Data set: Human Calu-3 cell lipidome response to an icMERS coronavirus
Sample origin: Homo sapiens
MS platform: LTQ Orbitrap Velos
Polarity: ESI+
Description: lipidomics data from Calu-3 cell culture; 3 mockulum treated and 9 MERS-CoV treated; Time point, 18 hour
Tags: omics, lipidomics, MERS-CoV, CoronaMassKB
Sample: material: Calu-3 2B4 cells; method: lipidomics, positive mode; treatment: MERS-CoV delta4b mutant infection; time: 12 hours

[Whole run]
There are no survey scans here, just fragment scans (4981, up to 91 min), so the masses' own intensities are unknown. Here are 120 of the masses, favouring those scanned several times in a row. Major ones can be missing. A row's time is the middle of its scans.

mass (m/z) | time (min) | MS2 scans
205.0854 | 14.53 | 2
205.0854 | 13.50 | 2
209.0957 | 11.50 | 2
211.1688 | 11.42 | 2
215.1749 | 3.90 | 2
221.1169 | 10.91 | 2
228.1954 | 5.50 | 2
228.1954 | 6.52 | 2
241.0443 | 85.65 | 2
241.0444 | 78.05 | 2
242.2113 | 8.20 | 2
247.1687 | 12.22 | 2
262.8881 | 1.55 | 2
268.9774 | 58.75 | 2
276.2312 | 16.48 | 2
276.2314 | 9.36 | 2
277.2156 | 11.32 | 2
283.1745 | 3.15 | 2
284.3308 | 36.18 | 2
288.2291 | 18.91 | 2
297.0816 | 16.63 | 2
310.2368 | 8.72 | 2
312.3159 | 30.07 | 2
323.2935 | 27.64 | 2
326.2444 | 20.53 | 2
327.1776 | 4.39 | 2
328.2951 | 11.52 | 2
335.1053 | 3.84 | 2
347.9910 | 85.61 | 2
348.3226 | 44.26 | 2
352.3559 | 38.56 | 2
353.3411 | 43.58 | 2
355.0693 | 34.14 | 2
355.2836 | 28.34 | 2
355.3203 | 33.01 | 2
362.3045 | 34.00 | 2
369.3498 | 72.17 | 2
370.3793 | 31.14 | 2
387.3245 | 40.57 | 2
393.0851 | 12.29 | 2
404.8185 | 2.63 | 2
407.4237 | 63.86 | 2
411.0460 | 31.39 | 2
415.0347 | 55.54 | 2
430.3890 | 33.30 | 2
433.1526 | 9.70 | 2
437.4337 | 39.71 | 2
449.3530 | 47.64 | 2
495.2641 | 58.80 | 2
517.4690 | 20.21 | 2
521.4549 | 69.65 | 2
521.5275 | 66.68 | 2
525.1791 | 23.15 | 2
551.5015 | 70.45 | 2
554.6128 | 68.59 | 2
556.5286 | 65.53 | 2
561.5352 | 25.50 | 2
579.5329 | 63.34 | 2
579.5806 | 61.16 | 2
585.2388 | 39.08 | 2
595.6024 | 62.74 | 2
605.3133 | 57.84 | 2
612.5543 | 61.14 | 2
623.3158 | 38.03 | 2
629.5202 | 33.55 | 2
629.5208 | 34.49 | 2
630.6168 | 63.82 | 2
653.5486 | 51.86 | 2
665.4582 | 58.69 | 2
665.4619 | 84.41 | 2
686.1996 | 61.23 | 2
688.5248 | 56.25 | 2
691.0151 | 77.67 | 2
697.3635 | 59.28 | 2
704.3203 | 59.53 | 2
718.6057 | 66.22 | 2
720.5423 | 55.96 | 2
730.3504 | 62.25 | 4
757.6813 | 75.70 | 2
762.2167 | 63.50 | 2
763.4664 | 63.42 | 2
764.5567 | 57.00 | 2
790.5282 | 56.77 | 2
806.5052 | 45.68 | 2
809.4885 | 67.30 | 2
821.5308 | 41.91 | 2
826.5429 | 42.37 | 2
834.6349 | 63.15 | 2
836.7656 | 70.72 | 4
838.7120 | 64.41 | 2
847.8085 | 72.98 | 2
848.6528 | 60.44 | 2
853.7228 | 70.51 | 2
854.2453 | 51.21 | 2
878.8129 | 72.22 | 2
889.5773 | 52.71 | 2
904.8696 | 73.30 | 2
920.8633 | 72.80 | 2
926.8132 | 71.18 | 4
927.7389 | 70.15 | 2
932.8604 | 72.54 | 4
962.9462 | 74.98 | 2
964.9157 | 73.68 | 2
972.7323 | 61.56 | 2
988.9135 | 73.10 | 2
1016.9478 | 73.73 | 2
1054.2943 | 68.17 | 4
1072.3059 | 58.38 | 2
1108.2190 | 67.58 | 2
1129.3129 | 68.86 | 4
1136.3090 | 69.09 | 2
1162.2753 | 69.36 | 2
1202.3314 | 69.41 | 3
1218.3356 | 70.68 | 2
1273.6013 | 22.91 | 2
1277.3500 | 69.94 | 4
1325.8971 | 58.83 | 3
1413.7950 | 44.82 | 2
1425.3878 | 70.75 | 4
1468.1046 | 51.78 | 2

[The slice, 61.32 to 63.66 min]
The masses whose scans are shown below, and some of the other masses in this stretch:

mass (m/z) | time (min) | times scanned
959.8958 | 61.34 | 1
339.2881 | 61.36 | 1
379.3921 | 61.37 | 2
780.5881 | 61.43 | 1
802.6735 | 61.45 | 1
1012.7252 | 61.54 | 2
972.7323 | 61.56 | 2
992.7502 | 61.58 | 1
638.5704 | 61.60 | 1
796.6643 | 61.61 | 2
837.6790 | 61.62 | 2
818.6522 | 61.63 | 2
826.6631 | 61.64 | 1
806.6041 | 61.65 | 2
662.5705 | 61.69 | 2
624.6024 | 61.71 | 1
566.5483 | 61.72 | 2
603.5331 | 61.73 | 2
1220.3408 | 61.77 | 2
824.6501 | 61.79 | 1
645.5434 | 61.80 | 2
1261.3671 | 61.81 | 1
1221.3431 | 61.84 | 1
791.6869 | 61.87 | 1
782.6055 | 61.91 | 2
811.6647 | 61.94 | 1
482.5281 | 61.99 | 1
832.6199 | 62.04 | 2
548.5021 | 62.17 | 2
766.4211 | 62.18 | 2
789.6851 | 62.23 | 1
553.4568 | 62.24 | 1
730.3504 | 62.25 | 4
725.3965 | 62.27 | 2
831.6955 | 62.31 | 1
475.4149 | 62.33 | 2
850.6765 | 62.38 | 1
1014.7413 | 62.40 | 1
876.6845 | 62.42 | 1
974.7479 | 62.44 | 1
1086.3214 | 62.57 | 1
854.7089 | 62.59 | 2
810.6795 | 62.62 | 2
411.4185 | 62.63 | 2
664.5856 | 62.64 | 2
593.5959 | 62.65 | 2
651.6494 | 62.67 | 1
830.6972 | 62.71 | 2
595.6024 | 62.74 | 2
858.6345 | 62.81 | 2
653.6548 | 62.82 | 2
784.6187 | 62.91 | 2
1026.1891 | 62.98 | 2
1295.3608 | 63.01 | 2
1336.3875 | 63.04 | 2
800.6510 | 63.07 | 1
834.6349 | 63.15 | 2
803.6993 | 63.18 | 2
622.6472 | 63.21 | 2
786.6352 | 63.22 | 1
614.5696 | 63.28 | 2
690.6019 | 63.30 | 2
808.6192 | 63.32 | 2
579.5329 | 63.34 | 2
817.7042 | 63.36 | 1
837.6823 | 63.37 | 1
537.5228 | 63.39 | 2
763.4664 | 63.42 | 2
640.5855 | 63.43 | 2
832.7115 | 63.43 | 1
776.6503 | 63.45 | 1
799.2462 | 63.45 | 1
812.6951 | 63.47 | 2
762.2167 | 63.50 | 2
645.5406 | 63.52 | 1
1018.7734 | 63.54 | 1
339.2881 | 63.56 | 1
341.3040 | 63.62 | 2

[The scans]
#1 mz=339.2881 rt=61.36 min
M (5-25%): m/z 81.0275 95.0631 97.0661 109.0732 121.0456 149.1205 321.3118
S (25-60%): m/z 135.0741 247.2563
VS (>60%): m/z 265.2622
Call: Ion formula probably C21H39O3+. A better scan would help confirm this. Much of the strong signal is not assigned to this ion.

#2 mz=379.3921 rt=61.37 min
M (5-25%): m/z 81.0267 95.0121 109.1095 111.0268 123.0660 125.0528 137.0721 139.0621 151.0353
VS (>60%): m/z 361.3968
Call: The ion is C26H51O+. A better scan would help confirm this. Much of the strong signal is not assigned to this ion.

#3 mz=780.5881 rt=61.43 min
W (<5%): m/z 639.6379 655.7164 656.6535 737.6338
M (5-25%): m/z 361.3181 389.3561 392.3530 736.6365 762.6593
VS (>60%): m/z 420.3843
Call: The ion is C45H83NO7P+. Likely class: Glycerophospholipids. A better scan would help confirm this.
Peak formulas, by exact mass: 392.3530 = C25H46NO2+; 420.3843 = C27H50NO2+

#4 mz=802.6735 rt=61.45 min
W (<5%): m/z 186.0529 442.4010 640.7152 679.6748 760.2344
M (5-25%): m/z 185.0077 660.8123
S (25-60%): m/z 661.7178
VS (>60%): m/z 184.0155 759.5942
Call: The ion is C46H92NO9+. A better scan would help confirm this.

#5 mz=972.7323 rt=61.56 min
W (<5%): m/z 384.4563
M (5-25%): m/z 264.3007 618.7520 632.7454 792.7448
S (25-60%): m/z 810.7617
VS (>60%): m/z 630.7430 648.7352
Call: Ion formula probably C54H102NO13+.

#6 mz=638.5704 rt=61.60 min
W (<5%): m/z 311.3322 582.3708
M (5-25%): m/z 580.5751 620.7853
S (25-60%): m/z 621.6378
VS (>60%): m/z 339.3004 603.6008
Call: Ion formula probably C39H76NO5+. Much of the strong signal is not assigned to this ion.

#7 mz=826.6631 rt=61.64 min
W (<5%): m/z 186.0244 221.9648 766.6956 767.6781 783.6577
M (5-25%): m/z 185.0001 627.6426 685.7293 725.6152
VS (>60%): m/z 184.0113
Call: Ion formula probably C48H93NO7P+. A better scan would help confirm this.

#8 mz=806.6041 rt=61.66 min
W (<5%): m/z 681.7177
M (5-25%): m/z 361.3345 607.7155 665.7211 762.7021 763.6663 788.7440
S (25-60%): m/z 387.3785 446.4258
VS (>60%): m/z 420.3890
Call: Tentatively the lipid PE 42:4 (C47H86NO8P, [M+H-H2O]+).

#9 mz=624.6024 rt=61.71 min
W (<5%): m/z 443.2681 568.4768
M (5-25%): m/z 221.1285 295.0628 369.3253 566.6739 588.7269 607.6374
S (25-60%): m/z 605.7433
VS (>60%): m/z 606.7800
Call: Likely inorganic or metal-containing ion.

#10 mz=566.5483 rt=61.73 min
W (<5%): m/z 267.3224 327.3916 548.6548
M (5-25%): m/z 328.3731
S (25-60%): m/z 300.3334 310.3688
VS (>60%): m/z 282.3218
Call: Ion formula probably C36H72NO3+. Much of the strong signal is not assigned to this ion.

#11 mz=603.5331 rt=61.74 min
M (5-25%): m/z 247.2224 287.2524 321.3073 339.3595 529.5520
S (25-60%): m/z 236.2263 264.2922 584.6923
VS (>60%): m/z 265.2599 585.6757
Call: The ion is C39H71O4+. A better scan would help confirm this. Much of the strong signal is not assigned to this ion.

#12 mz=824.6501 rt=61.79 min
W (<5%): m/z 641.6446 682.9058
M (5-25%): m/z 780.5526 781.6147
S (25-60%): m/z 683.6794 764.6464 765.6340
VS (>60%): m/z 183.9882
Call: Ion formula probably C48H91NO7P+. A better scan would help confirm this.

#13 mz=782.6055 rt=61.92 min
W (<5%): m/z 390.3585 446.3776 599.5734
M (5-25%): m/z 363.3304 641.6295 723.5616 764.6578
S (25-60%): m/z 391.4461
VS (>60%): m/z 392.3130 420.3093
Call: The ion is C45H85NO7P+. A better scan would help confirm this.

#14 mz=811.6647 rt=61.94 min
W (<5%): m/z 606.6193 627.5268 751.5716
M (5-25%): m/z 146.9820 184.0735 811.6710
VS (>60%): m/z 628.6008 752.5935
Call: Likely the lipid SM 40:0;O2 (C45H93N2O6P, [M+Na]+).
Peak formulas, by exact mass: 146.9820 = C2H5NaO4P+; 752.5935 = C42H84NNaO6P+ loss of C3H9N; 811.6710 = C45H93N2NaO6P+ precursor

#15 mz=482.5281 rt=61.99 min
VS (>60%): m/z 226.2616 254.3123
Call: The ion is C32H68NO+. A better scan would help confirm this.

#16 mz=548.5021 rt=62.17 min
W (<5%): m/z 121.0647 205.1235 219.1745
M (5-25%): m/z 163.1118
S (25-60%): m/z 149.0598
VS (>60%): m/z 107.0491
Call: Likely Irganox 1076, CCCCCCCCCCCCCCCCCCOC(=O)CCc1cc(C(C)(C)C)c(O)c(C(C)(C)C)c1 or a close isomer (C35H62O3, [M+NH4]+). Likely class: Fatty Acyls.
Peak formulas, by exact mass: 107.0491 = C7H7O+; 121.0647 = C8H9O+; 149.0598 = C9H9O2+; 163.1118 = C11H15O+; 219.1745 = C15H23O+

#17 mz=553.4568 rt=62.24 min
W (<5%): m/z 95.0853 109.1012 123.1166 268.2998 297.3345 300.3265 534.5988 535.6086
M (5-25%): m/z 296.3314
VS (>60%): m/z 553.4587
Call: Comes out with scan 16, and together they fit one molecule, C35H62O3, as [M+NH4]+ there and [M+Na]+ here. So this ion is probably C35H62NaO3+.

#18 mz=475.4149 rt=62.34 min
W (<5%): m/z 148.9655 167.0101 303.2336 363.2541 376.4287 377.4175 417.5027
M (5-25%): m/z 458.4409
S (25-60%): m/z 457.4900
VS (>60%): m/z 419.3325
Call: Ion formula probably C31H55O3+. A better scan would help confirm this. Much of the strong signal is not assigned to this ion.

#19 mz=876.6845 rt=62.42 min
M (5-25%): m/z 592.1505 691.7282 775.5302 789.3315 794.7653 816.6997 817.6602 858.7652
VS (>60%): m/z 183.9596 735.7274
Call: Ion formula probably C52H95NO7P+. A better scan would help confirm this.

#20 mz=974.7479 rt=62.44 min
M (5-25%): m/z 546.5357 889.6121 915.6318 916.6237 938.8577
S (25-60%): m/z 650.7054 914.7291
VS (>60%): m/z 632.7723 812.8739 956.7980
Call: Ion formula probably C54H104NO13+. A better scan would help confirm this.

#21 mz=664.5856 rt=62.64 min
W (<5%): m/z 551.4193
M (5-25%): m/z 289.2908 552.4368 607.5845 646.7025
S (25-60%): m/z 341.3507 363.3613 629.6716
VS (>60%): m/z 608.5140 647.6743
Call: Likely inorganic or metal-containing ion.

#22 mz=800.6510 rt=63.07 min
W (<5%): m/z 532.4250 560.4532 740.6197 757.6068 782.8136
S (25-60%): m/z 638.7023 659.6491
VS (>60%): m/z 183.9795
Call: Ion formula probably C46H91NO7P+.
Peak formulas, by exact mass: 659.6491 = C41H88O3P+

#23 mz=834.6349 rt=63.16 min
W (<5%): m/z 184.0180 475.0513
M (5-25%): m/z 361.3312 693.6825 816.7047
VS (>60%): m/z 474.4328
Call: The ion is C49H89NO7P+. Likely class: Glycerophospholipids. A better scan would help confirm this.
Peak formulas, by exact mass: 361.3312 = C21H45O4+; 474.4328 = C31H56NO2+

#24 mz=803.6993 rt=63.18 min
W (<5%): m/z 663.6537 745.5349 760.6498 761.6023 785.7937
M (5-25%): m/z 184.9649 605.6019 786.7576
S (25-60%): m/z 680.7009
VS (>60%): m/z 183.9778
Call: The ion is C46H96N2O6P+. A better scan would help confirm this.

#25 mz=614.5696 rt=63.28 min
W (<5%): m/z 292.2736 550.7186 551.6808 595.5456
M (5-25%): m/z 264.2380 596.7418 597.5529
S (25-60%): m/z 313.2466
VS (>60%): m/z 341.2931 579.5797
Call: Ion formula probably C37H76NO5+. Much of the strong signal is not assigned to this ion.

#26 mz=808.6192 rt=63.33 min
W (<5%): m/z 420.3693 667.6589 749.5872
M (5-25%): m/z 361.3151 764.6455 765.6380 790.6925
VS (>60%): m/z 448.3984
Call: The ion is C47H87NO7P+. A better scan would help confirm this.

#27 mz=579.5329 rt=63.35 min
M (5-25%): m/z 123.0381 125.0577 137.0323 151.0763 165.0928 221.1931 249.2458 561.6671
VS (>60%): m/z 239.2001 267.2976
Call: The ion is C37H71O4+. A better scan would help confirm this.

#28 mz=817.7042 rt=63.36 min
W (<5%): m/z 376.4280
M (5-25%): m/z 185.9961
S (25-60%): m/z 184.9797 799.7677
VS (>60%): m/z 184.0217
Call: Ion formula probably C47H96N2O6P+. The selected precursor is its M+2 isotope peak.

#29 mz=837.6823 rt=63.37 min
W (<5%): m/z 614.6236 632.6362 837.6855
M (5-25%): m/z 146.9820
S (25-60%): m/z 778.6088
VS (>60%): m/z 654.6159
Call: Likely the lipid SM 42:1;O2 (C47H95N2O6P, [M+Na]+).
Peak formulas, by exact mass: 146.9820 = C2H5NaO4P+; 654.6159 = C42H81NNaO2+; 778.6088 = C44H86NNaO6P+ loss of C3H9N; 837.6855 = C47H95N2NaO6P+ precursor

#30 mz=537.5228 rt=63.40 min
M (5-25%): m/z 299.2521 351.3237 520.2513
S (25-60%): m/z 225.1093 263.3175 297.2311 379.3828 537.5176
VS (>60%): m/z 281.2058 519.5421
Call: Ion formula probably C35H69O3+. This ion alone may not settle the call. Much of the strong signal is not assigned to this ion.

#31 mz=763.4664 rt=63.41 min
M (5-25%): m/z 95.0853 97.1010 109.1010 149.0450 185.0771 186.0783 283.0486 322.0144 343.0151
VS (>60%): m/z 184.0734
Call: By mass alone: 109.1010 C8H13+, 97.1010 C7H13+, 95.0853 C7H11+. Formula: undetermined. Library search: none.

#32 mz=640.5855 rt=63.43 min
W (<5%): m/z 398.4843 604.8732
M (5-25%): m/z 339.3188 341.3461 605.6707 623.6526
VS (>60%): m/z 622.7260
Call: Likely inorganic or metal-containing ion.

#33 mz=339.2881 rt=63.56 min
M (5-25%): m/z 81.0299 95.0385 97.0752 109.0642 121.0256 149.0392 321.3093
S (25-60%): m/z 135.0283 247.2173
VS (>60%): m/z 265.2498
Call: Ion formula probably C21H39O3+. A better scan would help confirm this. Much of the strong signal is not assigned to this ion.

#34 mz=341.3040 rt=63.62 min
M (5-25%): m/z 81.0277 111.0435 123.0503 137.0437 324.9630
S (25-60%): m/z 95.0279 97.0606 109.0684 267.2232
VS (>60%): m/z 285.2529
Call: The ion is C21H41O3+. A better scan would help confirm this. Much of the strong signal is not assigned to this ion.

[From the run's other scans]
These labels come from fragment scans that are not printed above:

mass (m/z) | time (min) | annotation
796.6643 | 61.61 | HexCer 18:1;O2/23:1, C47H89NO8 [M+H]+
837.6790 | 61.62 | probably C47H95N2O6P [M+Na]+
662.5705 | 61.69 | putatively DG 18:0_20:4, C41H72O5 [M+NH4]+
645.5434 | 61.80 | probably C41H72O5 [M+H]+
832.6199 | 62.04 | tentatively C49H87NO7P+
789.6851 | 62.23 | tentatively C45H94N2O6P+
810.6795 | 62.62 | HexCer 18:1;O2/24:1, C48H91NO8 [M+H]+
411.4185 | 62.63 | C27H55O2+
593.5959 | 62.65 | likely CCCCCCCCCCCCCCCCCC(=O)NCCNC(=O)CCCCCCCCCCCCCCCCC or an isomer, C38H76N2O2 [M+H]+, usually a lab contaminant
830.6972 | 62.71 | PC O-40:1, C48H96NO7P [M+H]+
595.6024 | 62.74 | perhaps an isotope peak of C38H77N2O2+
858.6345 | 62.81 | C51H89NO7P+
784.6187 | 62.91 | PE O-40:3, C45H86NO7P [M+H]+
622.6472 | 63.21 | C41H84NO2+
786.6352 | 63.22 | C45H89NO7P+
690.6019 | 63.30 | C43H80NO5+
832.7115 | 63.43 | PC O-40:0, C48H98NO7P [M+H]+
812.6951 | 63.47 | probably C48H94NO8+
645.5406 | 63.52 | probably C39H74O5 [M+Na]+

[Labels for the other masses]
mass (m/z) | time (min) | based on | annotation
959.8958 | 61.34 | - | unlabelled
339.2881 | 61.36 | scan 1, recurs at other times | tentatively C21H39O3+ (the spectrum may be mixed) (perhaps background, or a peak's tail)
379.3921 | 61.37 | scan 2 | probably C26H51O+ (the spectrum may be mixed)
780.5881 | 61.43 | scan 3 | probably C45H83NO7P+
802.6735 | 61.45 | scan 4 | probably C46H92NO9+
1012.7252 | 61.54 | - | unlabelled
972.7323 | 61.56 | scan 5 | tentatively C54H102NO13+
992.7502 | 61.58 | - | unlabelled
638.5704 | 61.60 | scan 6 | tentatively C39H76NO5+ (the spectrum may be mixed)
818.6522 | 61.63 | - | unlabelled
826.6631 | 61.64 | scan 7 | tentatively C48H93NO7P+
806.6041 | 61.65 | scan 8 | tentatively PE 42:4, C47H86NO8P [M+H-H2O]+
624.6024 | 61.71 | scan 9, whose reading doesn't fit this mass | unlabelled
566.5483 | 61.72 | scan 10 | tentatively C36H72NO3+ (the spectrum may be mixed)
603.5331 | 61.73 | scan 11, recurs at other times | probably C39H71O4+ (the spectrum may be mixed) (perhaps background, or a peak's tail)
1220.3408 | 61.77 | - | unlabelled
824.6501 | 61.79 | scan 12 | tentatively C48H91NO7P+
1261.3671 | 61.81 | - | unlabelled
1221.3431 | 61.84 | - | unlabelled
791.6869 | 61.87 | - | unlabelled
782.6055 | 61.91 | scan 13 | probably C45H85NO7P+
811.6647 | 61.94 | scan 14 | likely SM 40:0;O2, C45H93N2O6P [M+Na]+
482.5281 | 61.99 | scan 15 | probably C32H68NO+
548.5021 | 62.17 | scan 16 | likely Irganox 1076 or an isomer, C35H62O3 [M+NH4]+, usually a lab contaminant
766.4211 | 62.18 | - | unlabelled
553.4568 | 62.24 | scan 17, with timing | probably [M+Na]+ of the molecule that gives 548.5021 (likely Irganox 1076 or an isomer), usually a lab contaminant
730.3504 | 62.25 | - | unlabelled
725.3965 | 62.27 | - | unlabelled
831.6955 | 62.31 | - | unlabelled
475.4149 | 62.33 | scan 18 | tentatively C31H55O3+ (the spectrum may be mixed)
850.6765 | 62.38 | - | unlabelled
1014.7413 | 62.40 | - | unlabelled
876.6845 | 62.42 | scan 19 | tentatively C52H95NO7P+
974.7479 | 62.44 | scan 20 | tentatively C54H104NO13+
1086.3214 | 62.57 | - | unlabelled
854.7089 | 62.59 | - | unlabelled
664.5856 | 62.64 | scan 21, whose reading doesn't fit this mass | unlabelled
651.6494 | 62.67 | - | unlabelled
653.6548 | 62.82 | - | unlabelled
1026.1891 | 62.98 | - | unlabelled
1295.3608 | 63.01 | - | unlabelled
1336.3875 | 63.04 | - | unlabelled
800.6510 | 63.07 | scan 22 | tentatively C46H91NO7P+
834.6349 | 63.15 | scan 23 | probably C49H89NO7P+
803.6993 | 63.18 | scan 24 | probably C46H96N2O6P+
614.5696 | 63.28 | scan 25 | tentatively C37H76NO5+ (the spectrum may be mixed)
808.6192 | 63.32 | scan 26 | probably C47H87NO7P+
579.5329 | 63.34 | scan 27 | probably C37H71O4+
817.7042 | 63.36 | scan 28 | perhaps an isotope peak of C47H96N2O6P+
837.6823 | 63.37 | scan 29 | likely SM 42:1;O2, C47H95N2O6P [M+Na]+
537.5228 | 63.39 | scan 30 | tentatively C35H69O3+ (the spectrum may be mixed)
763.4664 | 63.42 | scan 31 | unlabelled
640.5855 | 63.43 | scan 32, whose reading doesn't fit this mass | unlabelled
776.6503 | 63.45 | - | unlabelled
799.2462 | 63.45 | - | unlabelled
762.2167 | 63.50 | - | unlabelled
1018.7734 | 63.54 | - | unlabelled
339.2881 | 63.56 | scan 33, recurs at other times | tentatively C21H39O3+ (the spectrum may be mixed) (perhaps background, or a peak's tail)
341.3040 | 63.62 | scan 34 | probably C21H41O3+ (the spectrum may be mixed)

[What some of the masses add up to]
- At 62.17 min, 2 masses probably come from one molecule, likely Irganox 1076 or an isomer (C35H62O3), usually a lab contaminant: 548.5021 [M+NH4]+ and 553.4568 [M+Na]+.